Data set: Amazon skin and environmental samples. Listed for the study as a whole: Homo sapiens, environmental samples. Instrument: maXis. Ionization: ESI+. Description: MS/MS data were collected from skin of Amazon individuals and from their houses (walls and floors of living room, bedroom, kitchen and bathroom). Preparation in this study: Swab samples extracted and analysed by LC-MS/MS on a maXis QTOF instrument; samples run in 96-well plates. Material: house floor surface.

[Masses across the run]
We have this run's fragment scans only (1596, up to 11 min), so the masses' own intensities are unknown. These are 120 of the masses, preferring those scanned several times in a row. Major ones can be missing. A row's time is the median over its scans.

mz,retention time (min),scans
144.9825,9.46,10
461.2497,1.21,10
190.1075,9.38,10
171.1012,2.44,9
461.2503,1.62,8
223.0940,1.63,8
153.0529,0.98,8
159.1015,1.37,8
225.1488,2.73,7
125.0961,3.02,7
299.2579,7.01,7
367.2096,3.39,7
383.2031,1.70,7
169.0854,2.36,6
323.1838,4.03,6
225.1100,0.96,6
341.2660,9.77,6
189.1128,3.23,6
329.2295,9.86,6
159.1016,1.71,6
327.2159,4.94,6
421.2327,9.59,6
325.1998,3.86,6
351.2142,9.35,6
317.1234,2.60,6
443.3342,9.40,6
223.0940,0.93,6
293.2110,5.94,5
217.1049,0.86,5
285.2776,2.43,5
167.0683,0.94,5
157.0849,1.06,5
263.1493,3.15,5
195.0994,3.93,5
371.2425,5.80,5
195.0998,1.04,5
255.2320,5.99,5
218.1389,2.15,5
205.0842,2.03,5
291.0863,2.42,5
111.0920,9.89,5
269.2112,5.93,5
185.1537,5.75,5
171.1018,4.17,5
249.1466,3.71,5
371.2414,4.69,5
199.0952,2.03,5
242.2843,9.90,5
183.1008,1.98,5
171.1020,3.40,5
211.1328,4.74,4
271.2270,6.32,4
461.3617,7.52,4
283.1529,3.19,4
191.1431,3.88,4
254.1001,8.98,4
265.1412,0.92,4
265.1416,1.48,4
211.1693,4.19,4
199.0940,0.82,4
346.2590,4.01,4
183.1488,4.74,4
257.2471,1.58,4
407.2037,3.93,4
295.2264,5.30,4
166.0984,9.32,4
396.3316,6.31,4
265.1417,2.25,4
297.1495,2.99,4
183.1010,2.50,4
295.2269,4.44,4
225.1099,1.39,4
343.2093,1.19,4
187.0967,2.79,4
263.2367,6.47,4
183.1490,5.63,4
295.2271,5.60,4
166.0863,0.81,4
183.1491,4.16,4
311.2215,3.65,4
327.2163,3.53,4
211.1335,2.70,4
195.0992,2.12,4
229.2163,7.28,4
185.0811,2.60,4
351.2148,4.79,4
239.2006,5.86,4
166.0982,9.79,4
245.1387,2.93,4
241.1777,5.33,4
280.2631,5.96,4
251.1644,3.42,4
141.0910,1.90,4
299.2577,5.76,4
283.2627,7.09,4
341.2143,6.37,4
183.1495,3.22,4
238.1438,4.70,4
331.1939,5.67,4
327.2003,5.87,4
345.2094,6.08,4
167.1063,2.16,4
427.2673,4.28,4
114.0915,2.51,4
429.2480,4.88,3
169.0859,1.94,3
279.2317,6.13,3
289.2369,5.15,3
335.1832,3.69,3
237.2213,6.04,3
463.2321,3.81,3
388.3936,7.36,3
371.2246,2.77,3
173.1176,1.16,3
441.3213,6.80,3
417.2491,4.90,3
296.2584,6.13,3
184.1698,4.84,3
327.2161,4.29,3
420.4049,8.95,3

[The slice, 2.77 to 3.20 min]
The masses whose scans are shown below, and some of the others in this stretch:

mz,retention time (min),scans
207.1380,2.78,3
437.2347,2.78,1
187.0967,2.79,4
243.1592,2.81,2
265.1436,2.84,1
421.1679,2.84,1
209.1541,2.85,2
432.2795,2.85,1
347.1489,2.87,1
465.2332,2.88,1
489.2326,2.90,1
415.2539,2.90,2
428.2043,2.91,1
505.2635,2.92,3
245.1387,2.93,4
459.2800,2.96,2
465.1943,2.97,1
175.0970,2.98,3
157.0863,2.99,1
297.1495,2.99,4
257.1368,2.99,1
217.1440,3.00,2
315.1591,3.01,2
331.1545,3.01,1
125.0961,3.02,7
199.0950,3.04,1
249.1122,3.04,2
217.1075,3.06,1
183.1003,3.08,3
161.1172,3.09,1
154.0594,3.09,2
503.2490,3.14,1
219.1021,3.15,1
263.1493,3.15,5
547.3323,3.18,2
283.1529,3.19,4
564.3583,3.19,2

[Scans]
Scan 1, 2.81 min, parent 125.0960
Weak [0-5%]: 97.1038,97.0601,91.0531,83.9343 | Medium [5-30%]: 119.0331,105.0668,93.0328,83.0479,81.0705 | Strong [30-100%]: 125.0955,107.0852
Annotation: The ion is C8H13O+. A better scan would help confirm this.

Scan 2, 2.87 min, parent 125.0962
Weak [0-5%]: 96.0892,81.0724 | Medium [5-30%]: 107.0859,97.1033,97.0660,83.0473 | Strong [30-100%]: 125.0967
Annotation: Tentative composition C8H13O+. A better scan would help confirm this.

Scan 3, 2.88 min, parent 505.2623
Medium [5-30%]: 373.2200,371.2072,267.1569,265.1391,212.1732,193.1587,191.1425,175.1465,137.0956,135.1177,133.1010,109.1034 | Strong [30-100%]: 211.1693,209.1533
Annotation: C24H41O11+; most likely C24H40O11 as [M+H]+. No structure assigned.
Peaks: m/z 373.2200 C19H33O7+; m/z 371.2072 C19H31O7+; m/z 211.1693 C13H23O2+; m/z 209.1533 C13H21O2+; m/z 193.1587 C13H21O+; m/z 191.1425 C13H19O+; m/z 137.0956 C9H13O+; m/z 135.1177 C10H15+; m/z 133.1010 C10H13+

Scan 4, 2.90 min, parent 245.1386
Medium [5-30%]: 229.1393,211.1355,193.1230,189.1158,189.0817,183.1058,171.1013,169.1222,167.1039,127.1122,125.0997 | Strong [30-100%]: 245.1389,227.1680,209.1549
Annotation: Tentative composition C12H21O5+. A better scan would help confirm this. Much of the strong signal is not assigned to this ion.

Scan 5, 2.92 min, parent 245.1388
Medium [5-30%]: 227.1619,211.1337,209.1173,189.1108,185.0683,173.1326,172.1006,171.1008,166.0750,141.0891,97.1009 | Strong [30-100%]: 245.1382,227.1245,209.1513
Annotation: Tentative composition C12H21O5+.

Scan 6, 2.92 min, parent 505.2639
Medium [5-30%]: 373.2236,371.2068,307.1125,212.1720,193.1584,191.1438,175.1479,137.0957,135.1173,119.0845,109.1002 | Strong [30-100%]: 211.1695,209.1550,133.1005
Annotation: C24H41O11+; most likely C24H40O11 as [M+H]+. No structure assigned.
Peaks: m/z 373.2236 C19H33O7+; m/z 371.2068 C19H31O7+; m/z 211.1695 C13H23O2+; m/z 209.1550 C13H21O2+; m/z 193.1584 C13H21O+; m/z 191.1438 C13H19O+; m/z 175.1479 C13H19+; m/z 137.0957 C9H13O+; m/z 135.1173 C10H15+; m/z 133.1005 C10H13+; m/z 119.0845 C9H11+; m/z 109.1002 C8H13+

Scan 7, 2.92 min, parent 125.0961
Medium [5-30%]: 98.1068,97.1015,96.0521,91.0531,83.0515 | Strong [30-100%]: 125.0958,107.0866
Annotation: C8H13O+; most likely C8H12O as [M+H]+. No structure assigned. A better scan would help confirm this.
Possible structures for C8H12O [M+H]+ (probability): 2,3-Dimethyl-2-cyclohexen-1-one, CC1=C(C)C(=O)CCC1 0.09; 3-Isopropyl-2-cyclopenten-1-one, CC(C)C1=CC(=O)CC1 0.04; 2-methyl-6-methylidenecyclohexan-1-one, C=C1CCCC(C)C1=O 0.04; 1-Acetyl-1-cyclohexene, CC(=O)C1=CCCCC1 0.03; something else 0.80
Peaks: m/z 125.0958 C8H13O+ (precursor); m/z 107.0866 C8H11+ (loss of H2O); m/z 97.1015 C7H13+ (loss of CO)

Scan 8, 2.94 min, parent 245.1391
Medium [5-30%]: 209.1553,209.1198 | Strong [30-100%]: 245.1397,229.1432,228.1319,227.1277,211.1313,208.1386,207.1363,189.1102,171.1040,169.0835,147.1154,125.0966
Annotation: Tentative composition C12H21O5+. Much of the strong signal is not assigned to this ion.

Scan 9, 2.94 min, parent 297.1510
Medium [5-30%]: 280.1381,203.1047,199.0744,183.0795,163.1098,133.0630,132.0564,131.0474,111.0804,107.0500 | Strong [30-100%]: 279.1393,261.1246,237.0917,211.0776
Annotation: Tentative composition C19H21O3+. A better scan would help confirm this.

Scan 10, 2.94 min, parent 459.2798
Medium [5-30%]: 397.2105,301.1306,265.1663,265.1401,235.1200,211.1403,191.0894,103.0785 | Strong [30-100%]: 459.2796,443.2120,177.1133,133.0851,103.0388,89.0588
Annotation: [M+H]+ of C20H42O11, probably decaethylene glycol, OCCOCCOCCOCCOCCOCCOCCOCCOCCOCCO.

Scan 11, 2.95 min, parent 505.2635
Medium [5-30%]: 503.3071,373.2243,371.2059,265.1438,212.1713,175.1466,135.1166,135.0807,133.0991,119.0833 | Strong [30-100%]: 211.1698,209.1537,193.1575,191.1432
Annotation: C24H41O11+; most likely C24H40O11 as [M+H]+. No structure assigned.
Peaks: m/z 373.2243 C19H33O7+; m/z 371.2059 C19H31O7+; m/z 265.1438 C15H21O4+; m/z 211.1698 C13H23O2+; m/z 209.1537 C13H21O2+; m/z 193.1575 C13H21O+; m/z 191.1432 C13H19O+; m/z 135.1166 C10H15+; m/z 135.0807 C9H11O+

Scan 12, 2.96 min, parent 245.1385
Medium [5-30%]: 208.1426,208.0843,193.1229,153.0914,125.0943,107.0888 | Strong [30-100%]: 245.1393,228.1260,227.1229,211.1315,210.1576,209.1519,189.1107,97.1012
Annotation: Tentative composition C12H21O5+. Much of the strong signal is not assigned to this ion.

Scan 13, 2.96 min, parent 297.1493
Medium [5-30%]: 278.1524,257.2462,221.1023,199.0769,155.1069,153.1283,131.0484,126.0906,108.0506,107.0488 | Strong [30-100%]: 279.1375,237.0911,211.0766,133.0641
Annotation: The ion is C19H21O3+.
Peaks: m/z 279.1375 C19H19O2+ (loss of H2O); m/z 237.0911 C16H13O2+ (loss of C3H8O); m/z 211.0766 C14H11O2+ (loss of C5H10O); m/z 155.1069 C9H15O2+; m/z 133.0641 C9H9O+; m/z 131.0484 C9H7O+; m/z 107.0488 C7H7O+

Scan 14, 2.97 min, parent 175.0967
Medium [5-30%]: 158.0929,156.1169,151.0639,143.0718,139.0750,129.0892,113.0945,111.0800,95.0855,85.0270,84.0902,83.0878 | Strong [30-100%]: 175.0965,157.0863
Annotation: C8H15O4+; most likely C8H14O4 as [M+H]+. No structure assigned. A better scan would help confirm this.
Peaks: m/z 175.0965 C8H15O4+ (precursor); m/z 157.0863 C8H13O3+ (loss of H2O); m/z 139.0750 C8H11O2+ (loss of 2 H2O); m/z 111.0800 C7H11O+ (loss of CH2O2 + H2O); m/z 95.0855 C7H11+ (loss of CH4O4)

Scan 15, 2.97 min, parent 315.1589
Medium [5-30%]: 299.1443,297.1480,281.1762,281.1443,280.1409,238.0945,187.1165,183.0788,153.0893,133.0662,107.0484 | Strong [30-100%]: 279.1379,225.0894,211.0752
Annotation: C19H23O4+; most likely C19H22O4 as [M+H]+. No structure assigned.

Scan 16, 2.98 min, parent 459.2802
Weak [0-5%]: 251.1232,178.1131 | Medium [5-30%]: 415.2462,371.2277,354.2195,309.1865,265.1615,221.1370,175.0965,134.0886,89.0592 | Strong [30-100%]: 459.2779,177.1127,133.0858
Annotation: [M+H]+ of C20H42O11: decaethylene glycol, OCCOCCOCCOCCOCCOCCOCCOCCOCCOCCO. Class: Organooxygen compounds.
Possible structures for C20H42O11 [M+H]+ (probability): decaethylene glycol, OCCOCCOCCOCCOCCOCCOCCOCCOCCOCCO 0.91; something else 0.09
Peaks: m/z 459.2779 C20H43O11+ (precursor); m/z 371.2277 C16H35O9+ (piece *OCCOCCOCCOCCOCCOCCOCCOCCO); m/z 221.1370 C10H21O5+ (piece *CCOCCOCCOCCOCCO); m/z 177.1127 C8H17O4+ (piece *CCOCCOCCOCCO); m/z 175.0965 C8H15O4+; m/z 133.0858 C6H13O3+ (piece *CCOCCOCCO); m/z 89.0592 C4H9O2+ (piece *CCOCCO)

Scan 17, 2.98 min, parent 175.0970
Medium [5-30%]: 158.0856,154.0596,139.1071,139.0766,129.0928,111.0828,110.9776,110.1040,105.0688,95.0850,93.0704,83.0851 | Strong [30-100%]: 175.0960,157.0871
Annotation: The ion is C8H15O4+. A better scan would help confirm this.

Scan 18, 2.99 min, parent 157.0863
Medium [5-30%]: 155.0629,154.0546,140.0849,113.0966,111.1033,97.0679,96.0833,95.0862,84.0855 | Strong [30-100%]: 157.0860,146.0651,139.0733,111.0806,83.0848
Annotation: Elutes with scan 14, and together they fit one molecule, C8H14O4, as [M+H]+ there and [M+H-H2O]+ here. So this ion is probably C8H13O3+.

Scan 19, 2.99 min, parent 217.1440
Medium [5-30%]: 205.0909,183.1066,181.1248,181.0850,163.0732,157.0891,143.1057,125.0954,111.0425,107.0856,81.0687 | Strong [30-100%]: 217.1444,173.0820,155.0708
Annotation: Tentative composition C11H21O4+.

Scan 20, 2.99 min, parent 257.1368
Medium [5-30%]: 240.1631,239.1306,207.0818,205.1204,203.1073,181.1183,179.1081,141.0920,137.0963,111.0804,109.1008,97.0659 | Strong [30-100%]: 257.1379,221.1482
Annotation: Tentative composition C13H21O5+. A better scan would help confirm this.

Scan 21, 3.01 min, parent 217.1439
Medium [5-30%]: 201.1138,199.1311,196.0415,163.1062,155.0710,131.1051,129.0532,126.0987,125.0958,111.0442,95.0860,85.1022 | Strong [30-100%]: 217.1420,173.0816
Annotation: Tentative composition C11H21O4+.

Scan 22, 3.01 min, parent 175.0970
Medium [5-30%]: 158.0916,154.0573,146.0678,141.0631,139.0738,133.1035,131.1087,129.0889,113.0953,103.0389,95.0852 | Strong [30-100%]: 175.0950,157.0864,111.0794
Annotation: The ion is C8H15O4+.

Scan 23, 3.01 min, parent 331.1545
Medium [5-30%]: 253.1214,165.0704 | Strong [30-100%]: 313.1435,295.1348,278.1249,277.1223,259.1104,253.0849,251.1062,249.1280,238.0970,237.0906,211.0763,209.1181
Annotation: C19H23O5+; most likely C19H22O5 as [M+H]+. No structure assigned.
Possible structures for C19H22O5 [M+H]+ (probability): Oc1ccc2cc1-c1cc(ccc1O)CC(O)C(O)CCC(O)C2 0.19; Oc1ccc2cc1-c1cc(ccc1O)CC(O)C(O)CC(O)CC2 0.09; something else 0.72
Peaks: m/z 313.1435 C19H21O4+ (loss of H2O); m/z 295.1348 C19H19O3+ (loss of 2 H2O); m/z 277.1223 C19H17O2+ (loss of 3 H2O); m/z 259.1104 C19H15O+; m/z 253.1214 C17H17O2+ (loss of C2H6O3); m/z 253.0849 C16H13O3+; m/z 251.1062 C17H15O2+; m/z 249.1280 C18H17O+; m/z 237.0906 C16H13O2+; m/z 211.0763 C14H11O2+; m/z 209.1181 C12H17O3+; m/z 165.0704 C13H9+

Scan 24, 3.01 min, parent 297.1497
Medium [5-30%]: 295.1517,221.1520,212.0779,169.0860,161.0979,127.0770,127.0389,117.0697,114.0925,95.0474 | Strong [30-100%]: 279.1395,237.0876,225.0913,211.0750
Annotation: Elutes with scan 15, and the two masses fit one molecule, C19H22O4, as [M+H]+ there and [M+H-H2O]+ here. That would make the ion C19H21O3+.

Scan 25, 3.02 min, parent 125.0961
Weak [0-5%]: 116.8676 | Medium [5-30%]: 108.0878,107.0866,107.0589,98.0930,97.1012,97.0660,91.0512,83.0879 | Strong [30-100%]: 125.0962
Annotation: The ion is C8H13O+. A better scan would help confirm this.

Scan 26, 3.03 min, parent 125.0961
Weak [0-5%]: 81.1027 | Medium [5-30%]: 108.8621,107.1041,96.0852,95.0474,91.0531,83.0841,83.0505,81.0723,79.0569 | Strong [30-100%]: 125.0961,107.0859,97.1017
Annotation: The ion is C8H13O+. A better scan would help confirm this.

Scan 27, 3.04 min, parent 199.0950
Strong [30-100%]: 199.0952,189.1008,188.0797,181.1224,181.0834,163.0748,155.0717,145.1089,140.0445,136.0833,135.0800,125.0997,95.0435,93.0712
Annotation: Tentative composition C8H16NaO4+. This ion alone may not settle the call.

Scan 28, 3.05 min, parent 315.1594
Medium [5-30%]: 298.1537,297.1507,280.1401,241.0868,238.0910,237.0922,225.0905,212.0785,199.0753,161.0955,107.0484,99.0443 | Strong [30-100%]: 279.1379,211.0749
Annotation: The ion is C19H23O4+.
Peaks: m/z 279.1379 C19H19O2+ (loss of 2 H2O); m/z 241.0868 C15H13O3+ (loss of C4H10O); m/z 237.0922 C16H13O2+; m/z 225.0905 C15H13O2+ (loss of C4H10O2); m/z 211.0749 C14H11O2+; m/z 199.0753 C13H11O2+; m/z 161.0955 C11H13O+; m/z 107.0484 C7H7O+; m/z 99.0443 C5H7O2+

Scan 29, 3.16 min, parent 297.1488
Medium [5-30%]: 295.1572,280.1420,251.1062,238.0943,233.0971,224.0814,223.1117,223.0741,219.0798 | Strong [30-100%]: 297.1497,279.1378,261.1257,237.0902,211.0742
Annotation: Appears at about the same time as scan 15, and together they fit one molecule, C19H22O4, as [M+H]+ there and [M+H-H2O]+ here. So this ion is probably C19H21O3+.
Peaks: m/z 297.1497 C19H21O3+ (precursor); m/z 279.1378 C19H19O2+ (loss of H2O); m/z 261.1257 C19H17O+ (loss of 2 H2O); m/z 251.1062 C17H15O2+ (loss of C2H6O); m/z 237.0902 C16H13O2+ (loss of C3H8O); m/z 233.0971 C17H13O+; m/z 223.1117 C16H15O+ (loss of C3H6O2); m/z 223.0741 C15H11O2+ (loss of C4H10O); m/z 219.0798 C16H11O+; m/z 211.0742 C14H11O2+ (loss of C5H10O)

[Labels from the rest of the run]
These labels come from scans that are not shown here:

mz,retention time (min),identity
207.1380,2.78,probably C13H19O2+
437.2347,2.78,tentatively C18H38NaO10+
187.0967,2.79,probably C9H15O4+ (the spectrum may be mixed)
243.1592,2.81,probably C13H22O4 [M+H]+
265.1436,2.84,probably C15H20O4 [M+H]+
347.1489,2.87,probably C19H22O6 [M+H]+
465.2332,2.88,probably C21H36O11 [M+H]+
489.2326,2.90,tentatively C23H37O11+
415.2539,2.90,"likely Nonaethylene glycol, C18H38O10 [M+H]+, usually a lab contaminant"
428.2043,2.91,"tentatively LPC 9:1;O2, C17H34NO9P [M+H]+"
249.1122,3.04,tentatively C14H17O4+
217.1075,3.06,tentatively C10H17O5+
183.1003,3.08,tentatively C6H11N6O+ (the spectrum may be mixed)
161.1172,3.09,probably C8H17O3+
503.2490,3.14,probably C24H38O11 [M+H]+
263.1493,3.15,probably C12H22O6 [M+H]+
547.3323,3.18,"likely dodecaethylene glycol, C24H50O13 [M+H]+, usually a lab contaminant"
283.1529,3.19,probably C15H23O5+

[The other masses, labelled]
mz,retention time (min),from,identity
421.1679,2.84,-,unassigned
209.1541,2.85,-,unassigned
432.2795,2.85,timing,"probably [M+NH4]+ of the molecule that gives 415.2539 (likely Nonaethylene glycol), usually a lab contaminant"
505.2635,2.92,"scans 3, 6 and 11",probably C24H40O11 [M+H]+
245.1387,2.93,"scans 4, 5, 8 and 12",tentatively C12H21O5+ (the spectrum may be mixed)
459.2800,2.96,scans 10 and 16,"likely decaethylene glycol, C20H42O11 [M+H]+, usually a lab contaminant"
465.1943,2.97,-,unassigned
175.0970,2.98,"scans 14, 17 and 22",probably C8H14O4 [M+H]+
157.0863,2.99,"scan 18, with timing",probably [M+H-H2O]+ of the molecule that gives 175.0970 (C8H14O4)
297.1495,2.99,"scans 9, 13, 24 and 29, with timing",probably [M+H-H2O]+ of the molecule that gives 315.1591 (C19H22O4)
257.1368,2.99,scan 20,tentatively C13H21O5+
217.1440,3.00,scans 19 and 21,tentatively C11H21O4+
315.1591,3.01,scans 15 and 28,probably C19H22O4 [M+H]+
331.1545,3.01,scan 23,probably C19H22O5 [M+H]+
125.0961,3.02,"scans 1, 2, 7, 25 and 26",probably C8H12O [M+H]+
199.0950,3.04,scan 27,tentatively C8H16NaO4+
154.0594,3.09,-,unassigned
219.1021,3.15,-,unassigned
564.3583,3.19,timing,"probably [M+NH4]+ of the molecule that gives 547.3323 (likely dodecaethylene glycol), usually a lab contaminant"

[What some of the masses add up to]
- At 2.90 min, 2 masses probably come from one molecule, likely Nonaethylene glycol (C18H38O10), usually a lab contaminant: 415.2539 [M+H]+ and 432.2795 [M+NH4]+.
- At 2.98 min, 2 masses probably come from one molecule, C8H14O4: 175.0970 [M+H]+ and 157.0863 [M+H-H2O]+.
- At 3.01 min, 2 masses probably come from one molecule, C19H22O4: 315.1591 [M+H]+ and 297.1495 [M+H-H2O]+.
- At 3.18 min, 2 masses probably come from one molecule, likely dodecaethylene glycol (C24H50O13), usually a lab contaminant: 547.3323 [M+H]+ and 564.3583 [M+NH4]+.